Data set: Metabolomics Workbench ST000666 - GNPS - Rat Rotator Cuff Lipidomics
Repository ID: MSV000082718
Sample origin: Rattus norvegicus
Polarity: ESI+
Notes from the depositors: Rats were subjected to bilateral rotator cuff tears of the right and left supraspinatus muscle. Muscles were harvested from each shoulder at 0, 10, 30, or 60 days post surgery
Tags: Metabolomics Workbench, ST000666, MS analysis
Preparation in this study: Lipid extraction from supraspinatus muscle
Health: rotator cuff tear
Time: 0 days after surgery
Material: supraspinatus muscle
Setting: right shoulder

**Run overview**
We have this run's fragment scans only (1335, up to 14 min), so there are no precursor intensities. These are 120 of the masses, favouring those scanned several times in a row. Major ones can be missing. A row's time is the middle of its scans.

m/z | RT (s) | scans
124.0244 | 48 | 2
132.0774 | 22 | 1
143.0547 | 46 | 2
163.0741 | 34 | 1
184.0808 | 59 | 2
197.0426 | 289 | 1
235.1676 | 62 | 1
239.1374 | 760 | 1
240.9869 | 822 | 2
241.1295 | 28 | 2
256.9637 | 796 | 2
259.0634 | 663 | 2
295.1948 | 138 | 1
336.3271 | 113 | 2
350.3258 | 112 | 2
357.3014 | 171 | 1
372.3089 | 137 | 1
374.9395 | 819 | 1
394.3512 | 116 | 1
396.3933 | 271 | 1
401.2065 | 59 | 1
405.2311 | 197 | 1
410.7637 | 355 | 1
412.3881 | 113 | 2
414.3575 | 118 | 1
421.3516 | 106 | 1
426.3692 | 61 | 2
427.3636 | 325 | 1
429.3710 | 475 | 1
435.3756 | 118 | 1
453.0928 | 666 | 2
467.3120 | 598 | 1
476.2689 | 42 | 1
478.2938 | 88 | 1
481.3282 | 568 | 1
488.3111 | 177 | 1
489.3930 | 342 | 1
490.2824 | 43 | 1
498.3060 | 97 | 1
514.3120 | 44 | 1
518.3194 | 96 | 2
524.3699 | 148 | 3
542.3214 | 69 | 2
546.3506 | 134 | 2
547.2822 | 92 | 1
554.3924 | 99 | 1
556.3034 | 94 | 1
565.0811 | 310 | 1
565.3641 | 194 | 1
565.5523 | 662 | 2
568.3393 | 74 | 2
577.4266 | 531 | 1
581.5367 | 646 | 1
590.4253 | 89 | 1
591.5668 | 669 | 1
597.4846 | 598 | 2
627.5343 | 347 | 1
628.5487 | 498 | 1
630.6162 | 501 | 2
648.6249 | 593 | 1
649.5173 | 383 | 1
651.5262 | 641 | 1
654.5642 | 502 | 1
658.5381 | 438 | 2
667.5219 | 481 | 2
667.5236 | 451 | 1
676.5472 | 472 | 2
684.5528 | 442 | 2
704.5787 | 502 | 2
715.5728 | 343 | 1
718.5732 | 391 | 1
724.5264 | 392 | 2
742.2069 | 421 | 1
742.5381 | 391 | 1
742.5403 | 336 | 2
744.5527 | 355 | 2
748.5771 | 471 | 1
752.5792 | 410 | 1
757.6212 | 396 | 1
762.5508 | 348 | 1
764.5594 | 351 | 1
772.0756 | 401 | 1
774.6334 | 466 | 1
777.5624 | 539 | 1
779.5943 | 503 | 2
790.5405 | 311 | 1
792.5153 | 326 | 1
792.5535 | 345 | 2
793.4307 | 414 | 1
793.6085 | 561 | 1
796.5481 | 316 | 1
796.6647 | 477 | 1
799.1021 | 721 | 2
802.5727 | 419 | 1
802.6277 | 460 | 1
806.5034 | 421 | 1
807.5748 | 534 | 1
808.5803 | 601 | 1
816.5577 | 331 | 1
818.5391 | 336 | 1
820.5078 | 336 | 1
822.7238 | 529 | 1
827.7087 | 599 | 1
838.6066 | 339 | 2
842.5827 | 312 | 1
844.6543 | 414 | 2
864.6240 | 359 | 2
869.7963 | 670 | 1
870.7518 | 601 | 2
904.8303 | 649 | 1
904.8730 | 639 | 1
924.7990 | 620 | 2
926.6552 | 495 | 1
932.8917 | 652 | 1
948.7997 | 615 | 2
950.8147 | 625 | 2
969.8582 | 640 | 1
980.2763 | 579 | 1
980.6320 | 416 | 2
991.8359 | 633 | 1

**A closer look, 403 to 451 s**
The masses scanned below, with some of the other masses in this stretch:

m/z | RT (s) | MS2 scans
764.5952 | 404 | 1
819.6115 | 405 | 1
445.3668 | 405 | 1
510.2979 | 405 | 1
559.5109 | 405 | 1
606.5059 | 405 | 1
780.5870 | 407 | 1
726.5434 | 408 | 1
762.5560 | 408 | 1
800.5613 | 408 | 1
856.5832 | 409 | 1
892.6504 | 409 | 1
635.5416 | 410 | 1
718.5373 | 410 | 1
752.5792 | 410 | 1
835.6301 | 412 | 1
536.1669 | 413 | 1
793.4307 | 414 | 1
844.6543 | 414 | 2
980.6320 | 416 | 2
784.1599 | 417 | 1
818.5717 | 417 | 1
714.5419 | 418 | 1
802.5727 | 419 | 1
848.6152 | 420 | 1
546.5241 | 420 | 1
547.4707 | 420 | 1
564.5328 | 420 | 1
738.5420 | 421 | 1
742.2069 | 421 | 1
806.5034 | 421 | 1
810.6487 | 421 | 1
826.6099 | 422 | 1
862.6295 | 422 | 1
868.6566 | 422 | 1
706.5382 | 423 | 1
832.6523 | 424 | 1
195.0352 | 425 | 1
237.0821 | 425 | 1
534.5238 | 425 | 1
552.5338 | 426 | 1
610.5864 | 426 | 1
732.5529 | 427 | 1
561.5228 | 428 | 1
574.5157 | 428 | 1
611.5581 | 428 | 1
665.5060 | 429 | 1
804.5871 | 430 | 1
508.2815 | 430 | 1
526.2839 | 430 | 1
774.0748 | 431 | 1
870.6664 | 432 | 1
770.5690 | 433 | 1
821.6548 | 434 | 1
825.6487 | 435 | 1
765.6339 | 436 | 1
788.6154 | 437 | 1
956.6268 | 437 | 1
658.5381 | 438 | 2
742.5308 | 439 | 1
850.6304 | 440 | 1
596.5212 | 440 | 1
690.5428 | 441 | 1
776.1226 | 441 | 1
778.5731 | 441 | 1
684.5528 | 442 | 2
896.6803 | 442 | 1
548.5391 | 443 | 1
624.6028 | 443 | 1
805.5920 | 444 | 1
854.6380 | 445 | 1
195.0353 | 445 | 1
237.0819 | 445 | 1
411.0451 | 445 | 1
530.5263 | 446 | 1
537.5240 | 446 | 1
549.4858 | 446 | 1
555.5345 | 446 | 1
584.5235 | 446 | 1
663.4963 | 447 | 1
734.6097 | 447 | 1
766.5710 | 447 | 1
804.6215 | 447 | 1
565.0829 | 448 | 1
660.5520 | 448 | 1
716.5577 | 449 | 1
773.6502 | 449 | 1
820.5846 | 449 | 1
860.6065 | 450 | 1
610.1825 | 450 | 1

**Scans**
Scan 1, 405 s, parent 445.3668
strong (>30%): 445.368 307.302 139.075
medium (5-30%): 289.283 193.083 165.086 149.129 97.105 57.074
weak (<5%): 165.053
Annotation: The ion is C29H49O3+. A better scan would help confirm this.

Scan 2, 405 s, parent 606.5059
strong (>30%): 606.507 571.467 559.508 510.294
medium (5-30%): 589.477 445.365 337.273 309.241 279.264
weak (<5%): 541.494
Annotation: The ion is C37H68NO5+.

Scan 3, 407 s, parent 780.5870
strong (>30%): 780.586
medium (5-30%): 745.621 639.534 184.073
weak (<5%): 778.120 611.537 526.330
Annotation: Tentative composition C45H83NO7P+. Confidence 0.79.
Peaks:
  m/z 184.073 C5H15NO4P+
  m/z 780.586 C45H83NO7P+ precursor

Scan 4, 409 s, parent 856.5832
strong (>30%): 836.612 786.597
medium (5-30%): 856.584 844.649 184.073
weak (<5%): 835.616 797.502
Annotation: Tentative composition C48H84NNaO8P+. A better scan would help confirm this.

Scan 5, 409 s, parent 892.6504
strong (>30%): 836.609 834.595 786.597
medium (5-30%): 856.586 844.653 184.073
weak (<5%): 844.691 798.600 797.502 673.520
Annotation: Tentative composition C50H91N3O8P+. This ion alone may not settle the call.

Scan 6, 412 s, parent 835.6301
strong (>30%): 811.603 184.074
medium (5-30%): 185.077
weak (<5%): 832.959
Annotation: Tentative composition C48H88N2O7P+. Confidence 0.82.
Peaks:
  m/z 184.074 C5H15NO4P+

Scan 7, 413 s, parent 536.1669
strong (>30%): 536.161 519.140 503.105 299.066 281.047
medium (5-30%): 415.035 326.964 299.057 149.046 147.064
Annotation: Reads as siloxane background ion. A better scan would help confirm this. Confidence 0.91.

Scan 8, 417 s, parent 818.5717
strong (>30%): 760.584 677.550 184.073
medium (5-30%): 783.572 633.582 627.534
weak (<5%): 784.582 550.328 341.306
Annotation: Tentative composition C47H81NO8P+.

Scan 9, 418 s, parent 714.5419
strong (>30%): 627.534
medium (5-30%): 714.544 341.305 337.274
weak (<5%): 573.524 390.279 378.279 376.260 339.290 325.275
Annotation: Ion C40H77NO7P+, likely [M+H]+ of C40H76NO7P; structure open. Confidence 0.82.
Peaks:
  m/z 337.274 C21H37O3+
  m/z 339.290 C21H39O3+
  m/z 341.305 C21H41O3+
  m/z 714.544 C40H77NO7P+ precursor

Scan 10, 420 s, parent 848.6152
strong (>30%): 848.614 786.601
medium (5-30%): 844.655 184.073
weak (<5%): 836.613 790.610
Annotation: Tentative composition C49H87NO8P+.

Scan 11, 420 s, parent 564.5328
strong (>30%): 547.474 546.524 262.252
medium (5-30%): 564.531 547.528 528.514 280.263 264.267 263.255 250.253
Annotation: A weak lead: Cer 36:2;O2, C36H69NO3, [M+H]+. Confidence 0.56.
Peaks:
  m/z 250.253 C17H32N+
  m/z 262.252 C18H32N+
  m/z 280.263 C18H34NO+
  m/z 528.514 C36H66NO+ (2 H2O lost)
  m/z 546.524 C36H68NO2+ (H2O lost)
  m/z 564.531 C36H70NO3+ precursor

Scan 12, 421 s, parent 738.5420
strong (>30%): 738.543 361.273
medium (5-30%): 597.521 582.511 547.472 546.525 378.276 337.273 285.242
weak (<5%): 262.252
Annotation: Ion C42H77NO7P+, likely [M+H]+ of C42H76NO7P; structure open. A better scan would help confirm this. Confidence 0.74.
Peaks:
  m/z 262.252 C18H32N+
  m/z 285.242 C17H33O3+
  m/z 337.273 C21H37O3+
  m/z 361.273 C23H37O3+
  m/z 378.276 C19H41NO4P+
  m/z 546.525 C36H68NO2+ (C6H9O5P lost)
  m/z 547.472 C35H63O4+ (C7H14NO3P lost)
  m/z 597.521 C40H69O3+ (C2H8NO4P lost)
  m/z 738.543 C42H77NO7P+ precursor

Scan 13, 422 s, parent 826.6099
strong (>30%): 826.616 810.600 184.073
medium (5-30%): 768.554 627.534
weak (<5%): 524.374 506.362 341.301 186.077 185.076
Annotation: Tentative composition C50H85NO6P+.

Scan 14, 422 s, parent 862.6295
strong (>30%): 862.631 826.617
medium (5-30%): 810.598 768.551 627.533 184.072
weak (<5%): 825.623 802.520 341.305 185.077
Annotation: Tentative composition C50H89NO8P+. Confidence 0.85.
Peaks:
  m/z 184.072 C5H15NO4P+
  m/z 627.533 C41H71O4+
  m/z 768.551 C43H79NO8P+ (C7H10 lost)
  m/z 810.598 C46H85NO8P+ (C4H4 lost)
  m/z 862.631 C50H89NO8P+ precursor

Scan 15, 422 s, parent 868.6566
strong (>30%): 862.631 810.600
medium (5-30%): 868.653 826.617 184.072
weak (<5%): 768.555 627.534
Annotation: Tentative composition C48H91N3O8P+. This ion alone may not settle the call. Confidence 0.54.
Peaks:
  m/z 810.600 C46H85NO8P+ (C2H6N2 lost)
  m/z 826.617 C46H87N2O8P+•
  m/z 868.653 C48H91N3O8P+ precursor

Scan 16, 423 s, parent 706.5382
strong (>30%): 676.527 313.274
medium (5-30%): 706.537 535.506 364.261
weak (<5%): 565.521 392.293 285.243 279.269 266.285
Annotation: Tentative composition C38H77NO8P+. Confidence 0.70.
Peaks:
  m/z 313.274 C19H37O3+
  m/z 364.261 C18H39NO4P+
  m/z 535.506 C35H67O3+ (C3H10NO5P lost)
  m/z 565.521 C36H69O4+ (C2H8NO4P lost)
  m/z 676.527 C37H75NO7P+ (CH2O lost)
  m/z 706.537 C38H77NO8P+ precursor

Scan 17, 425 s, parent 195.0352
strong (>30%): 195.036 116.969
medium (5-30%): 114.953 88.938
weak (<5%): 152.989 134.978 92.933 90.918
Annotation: Reads as inorganic or metal-containing ion. Confidence 0.80.

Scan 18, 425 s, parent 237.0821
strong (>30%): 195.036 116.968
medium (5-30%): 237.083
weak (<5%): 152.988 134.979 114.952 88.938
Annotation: Reads as inorganic or metal-containing ion. Confidence 0.93.

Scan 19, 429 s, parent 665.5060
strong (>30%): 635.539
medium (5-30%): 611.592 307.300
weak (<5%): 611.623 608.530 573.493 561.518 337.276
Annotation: Reads as inorganic or metal-containing ion. Confidence 0.65.

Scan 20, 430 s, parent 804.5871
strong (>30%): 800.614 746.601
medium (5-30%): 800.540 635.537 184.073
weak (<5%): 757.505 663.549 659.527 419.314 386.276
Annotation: Tentative composition C47H83NO7P+. A better scan would help confirm this.

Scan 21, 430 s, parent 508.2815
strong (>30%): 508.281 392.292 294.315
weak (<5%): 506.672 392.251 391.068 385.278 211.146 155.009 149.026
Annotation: Tentative composition C27H43NO6P+. This ion alone may not settle the call.

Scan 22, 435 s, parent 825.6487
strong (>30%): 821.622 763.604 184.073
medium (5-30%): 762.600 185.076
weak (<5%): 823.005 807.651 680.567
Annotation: Tentative composition C47H90N2O7P+.
Peaks:
  m/z 184.073 C5H15NO4P+
  m/z 763.604 C46H84O6P+ (CH6N2O lost)

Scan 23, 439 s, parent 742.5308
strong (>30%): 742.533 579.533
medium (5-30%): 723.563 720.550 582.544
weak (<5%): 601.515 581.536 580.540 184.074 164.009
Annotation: Tentative composition C39H78NNaO8P+. Confidence 0.74. Likely class: Glycerophospholipids. A better scan would help confirm this.
Peaks:
  m/z 582.544 C36H72NO4+ (C3H6NaO4P lost)
  m/z 601.515 C37H70NaO4+ (C2H8NO4P lost)
  m/z 742.533 C39H78NNaO8P+ precursor

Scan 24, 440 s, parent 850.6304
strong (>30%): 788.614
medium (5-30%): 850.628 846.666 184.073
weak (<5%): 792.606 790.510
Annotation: Tentative composition C49H89NO8P+.

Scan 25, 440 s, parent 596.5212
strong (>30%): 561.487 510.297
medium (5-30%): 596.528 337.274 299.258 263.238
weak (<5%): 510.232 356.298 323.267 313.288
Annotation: DG 15:0_18:2, C36H66O5, [M+NH4]+; diacylglycerol by its class-specific fragments.
Peaks:
  m/z 263.238 C18H31O+
  m/z 299.258 C18H35O3+
  m/z 313.288 C23H37+
  m/z 337.274 C21H37O3+
  m/z 561.487 C36H65O4+ (H2O + NH3 lost)
  m/z 596.528 C36H70NO5+ precursor

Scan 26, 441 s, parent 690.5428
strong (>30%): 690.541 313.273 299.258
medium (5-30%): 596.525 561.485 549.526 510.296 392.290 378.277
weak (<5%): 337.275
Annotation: Ion C38H77NO7P+, likely [M+H]+ of C38H76NO7P; structure open. Confidence 0.85.
Peaks:
  m/z 299.258 C18H35O3+
  m/z 313.273 C19H37O3+
  m/z 337.275 C21H37O3+
  m/z 378.277 C19H41NO4P+
  m/z 549.526 C36H69O3+ (C2H8NO4P lost)
  m/z 561.485 C36H65O4+
  m/z 690.541 C38H77NO7P+ precursor

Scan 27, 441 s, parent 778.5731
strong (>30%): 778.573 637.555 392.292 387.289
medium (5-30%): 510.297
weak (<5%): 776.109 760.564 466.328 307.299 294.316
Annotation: A weak lead: PE O-40:6, C45H80NO7P, [M+H]+. Confidence 0.55.
Peaks:
  m/z 307.299 C21H39O+
  m/z 387.289 C25H39O3+
  m/z 392.292 C20H43NO4P+
  m/z 510.297 C27H45NO6P+
  m/z 760.564 C45H79NO6P+ (H2O lost)
  m/z 778.573 C45H81NO7P+ precursor

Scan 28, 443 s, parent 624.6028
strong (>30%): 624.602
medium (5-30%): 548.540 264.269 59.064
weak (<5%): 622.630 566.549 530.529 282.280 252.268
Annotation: Reads as inorganic or metal-containing ion. A better scan would help confirm this. Confidence 0.78.

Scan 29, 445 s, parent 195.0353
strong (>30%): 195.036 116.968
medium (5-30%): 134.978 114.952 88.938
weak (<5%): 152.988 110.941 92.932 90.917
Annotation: Reads as inorganic or metal-containing ion. Confidence 0.80.

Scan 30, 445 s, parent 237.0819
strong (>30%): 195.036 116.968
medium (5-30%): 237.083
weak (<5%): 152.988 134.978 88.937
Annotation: Reads as inorganic or metal-containing ion. Confidence 0.93.

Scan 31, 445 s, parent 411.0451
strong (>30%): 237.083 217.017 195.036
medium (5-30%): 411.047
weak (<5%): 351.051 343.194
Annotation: Ranked ion formulas (unconfirmed): C11H15N4O11S+, score 0.10.

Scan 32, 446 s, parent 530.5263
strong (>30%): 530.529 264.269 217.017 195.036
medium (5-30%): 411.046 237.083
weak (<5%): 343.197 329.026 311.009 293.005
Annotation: Tentative composition C36H68NO+. A better scan would help confirm this. Some main peaks are unassigned, so the spectrum may be mixed.

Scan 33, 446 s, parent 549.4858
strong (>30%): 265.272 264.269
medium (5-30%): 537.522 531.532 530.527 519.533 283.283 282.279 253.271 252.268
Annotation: Tentative composition C35H65O4+. This ion alone may not settle the call.

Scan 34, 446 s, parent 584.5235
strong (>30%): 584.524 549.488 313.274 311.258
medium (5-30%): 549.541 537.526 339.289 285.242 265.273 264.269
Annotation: [M+NH4]+ of DG 32:1, C35H66O5 (rule-based lipid annotation).
Peaks:
  m/z 264.269 C18H34N+
  m/z 285.242 C17H33O3+
  m/z 311.258 C19H35O3+
  m/z 313.274 C19H37O3+
  m/z 339.289 C21H39O3+
  m/z 549.488 C35H65O4+ (H2O + NH3 lost)
  m/z 584.524 C35H70NO5+ precursor

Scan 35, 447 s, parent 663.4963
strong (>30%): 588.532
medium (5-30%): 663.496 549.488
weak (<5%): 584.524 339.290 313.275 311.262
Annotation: Tentative composition C41H68NaO5+. This ion alone may not settle the call. Some main peaks are unassigned, so the spectrum may be mixed.

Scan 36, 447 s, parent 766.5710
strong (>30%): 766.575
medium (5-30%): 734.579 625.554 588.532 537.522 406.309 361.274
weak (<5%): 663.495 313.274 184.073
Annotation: The ion is C44H81NO7P+. Confidence 0.98.
Peaks:
  m/z 184.073 C5H15NO4P+
  m/z 313.274 C19H37O3+
  m/z 361.274 C23H37O3+
  m/z 537.522 C35H69O3+
  m/z 625.554 C42H73O3+ (C2H8NO4P lost)
  m/z 663.495 C39H70NO5P+•
  m/z 766.575 C44H81NO7P+ precursor

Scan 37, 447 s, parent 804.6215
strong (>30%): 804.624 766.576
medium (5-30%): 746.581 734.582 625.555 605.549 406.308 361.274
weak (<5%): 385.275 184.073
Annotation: Tentative composition C46H88NNaO6P+. This ion alone may not settle the call.

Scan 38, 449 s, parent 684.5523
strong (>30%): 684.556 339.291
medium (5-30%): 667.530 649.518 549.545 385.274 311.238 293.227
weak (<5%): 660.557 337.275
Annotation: Level 3: DG 18:1_22:6 | C43H70O5 | [M+NH4]+. Double-bond positions are not determined.
Peaks:
  m/z 293.227 C22H29+
  m/z 311.238 C22H31O+
  m/z 337.275 C21H37O3+
  m/z 339.291 C21H39O3+
  m/z 385.274 C25H37O3+
  m/z 649.518 C43H69O4+ (H2O + NH3 lost)
  m/z 667.530 C43H71O5+ (NH3 lost)
  m/z 684.556 C43H74NO5+ precursor

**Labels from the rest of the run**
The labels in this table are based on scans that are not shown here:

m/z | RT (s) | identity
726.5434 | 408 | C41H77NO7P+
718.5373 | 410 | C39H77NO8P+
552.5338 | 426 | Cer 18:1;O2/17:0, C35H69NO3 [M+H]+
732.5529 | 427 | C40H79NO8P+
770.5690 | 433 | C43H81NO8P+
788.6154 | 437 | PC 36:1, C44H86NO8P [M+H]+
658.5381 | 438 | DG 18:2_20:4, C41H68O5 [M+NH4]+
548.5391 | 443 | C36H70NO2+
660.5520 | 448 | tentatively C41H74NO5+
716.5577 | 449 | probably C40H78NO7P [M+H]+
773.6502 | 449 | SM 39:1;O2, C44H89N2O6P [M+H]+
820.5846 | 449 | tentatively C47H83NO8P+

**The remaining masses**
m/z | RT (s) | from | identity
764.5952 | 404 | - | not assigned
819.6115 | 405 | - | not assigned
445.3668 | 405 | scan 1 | probably C29H49O3+
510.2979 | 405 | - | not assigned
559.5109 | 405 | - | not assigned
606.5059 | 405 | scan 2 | probably C37H68NO5+
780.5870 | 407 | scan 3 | tentatively C45H83NO7P+
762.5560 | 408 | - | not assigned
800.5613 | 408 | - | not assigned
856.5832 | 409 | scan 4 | tentatively C48H84NNaO8P+
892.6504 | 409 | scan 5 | tentatively C50H91N3O8P+
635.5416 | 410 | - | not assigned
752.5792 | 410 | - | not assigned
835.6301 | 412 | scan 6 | tentatively C48H88N2O7P+
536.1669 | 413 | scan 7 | probably a siloxane background ion
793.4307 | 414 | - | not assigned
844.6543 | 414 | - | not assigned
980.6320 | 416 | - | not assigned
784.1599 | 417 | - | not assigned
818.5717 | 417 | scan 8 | tentatively C47H81NO8P+
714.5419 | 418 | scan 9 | probably C40H76NO7P [M+H]+
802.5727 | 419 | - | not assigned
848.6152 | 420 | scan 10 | tentatively C49H87NO8P+
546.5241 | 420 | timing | probably [M+H-H2O]+ of the molecule that gives 564.5328 (tentatively Cer 36:2;O2)
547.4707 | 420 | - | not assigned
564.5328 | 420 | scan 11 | tentatively Cer 36:2;O2, C36H69NO3 [M+H]+
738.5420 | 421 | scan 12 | probably C42H76NO7P [M+H]+
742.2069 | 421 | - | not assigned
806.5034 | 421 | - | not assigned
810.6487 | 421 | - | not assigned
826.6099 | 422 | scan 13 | tentatively C50H85NO6P+
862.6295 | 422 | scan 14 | tentatively C50H89NO8P+
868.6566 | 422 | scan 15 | tentatively C48H91N3O8P+
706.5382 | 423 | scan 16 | tentatively C38H77NO8P+
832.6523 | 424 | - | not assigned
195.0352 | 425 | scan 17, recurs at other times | probably an inorganic or metal-containing ion (perhaps background, or a peak's tail)
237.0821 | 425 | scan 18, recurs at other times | probably an inorganic or metal-containing ion (perhaps background, or a peak's tail)
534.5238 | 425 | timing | probably [M+H-H2O]+ of the molecule that gives 552.5338 (Cer 18:1;O2/17:0)
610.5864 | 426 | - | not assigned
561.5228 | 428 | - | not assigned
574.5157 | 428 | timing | probably [M+Na]+ of the molecule that gives 552.5338 (Cer 18:1;O2/17:0)
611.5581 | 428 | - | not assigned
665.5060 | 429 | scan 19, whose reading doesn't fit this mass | not assigned
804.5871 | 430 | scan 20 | tentatively C47H83NO7P+
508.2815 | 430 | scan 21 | tentatively C27H43NO6P+
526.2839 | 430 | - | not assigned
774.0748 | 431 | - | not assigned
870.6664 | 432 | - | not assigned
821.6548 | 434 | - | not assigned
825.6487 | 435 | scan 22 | tentatively C47H90N2O7P+
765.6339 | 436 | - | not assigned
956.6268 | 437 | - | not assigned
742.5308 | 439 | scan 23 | tentatively C39H78NNaO8P+
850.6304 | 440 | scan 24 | tentatively C49H89NO8P+
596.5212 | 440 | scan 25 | DG 15:0_18:2, C36H66O5 [M+NH4]+
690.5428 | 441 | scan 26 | probably C38H76NO7P [M+H]+
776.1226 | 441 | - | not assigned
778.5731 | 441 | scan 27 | tentatively PE O-40:6, C45H80NO7P [M+H]+
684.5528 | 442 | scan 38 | DG 18:1_22:6, C43H70O5 [M+NH4]+
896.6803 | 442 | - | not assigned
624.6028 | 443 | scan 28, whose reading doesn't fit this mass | not assigned
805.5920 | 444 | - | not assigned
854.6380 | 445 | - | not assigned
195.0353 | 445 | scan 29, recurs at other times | probably an inorganic or metal-containing ion (perhaps background, or a peak's tail)
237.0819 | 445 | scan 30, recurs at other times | probably an inorganic or metal-containing ion (perhaps background, or a peak's tail)
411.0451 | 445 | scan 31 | not assigned
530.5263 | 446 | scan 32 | tentatively C36H68NO+ (the spectrum may be mixed)
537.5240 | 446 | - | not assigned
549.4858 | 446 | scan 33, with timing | probably [M+H-H2O]+ of the molecule that gives 584.5235 (DG 32:1)
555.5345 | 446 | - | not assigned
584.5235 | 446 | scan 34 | DG 32:1, C35H66O5 [M+NH4]+
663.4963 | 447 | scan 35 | tentatively C41H68NaO5+ (the spectrum may be mixed)
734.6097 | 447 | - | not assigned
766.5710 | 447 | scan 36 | C44H81NO7P+
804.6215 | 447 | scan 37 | tentatively C46H88NNaO6P+
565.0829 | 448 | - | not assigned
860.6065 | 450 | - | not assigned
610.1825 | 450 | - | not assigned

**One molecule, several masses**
- At 420 s, 2 masses probably come from one molecule, tentatively Cer 36:2;O2 (C36H69NO3): 564.5328 [M+H]+ and 546.5241 [M+H-H2O]+.
- At 426 s, 3 masses probably come from one molecule, Cer 18:1;O2/17:0 (C35H69NO3): 552.5338 [M+H]+, 574.5157 [M+Na]+ and 534.5238 [M+H-H2O]+.
- At 446 s, 2 masses probably come from one molecule, DG 32:1 (C35H66O5): 584.5235 [M+NH4]+ and 549.4858 [M+H-H2O]+.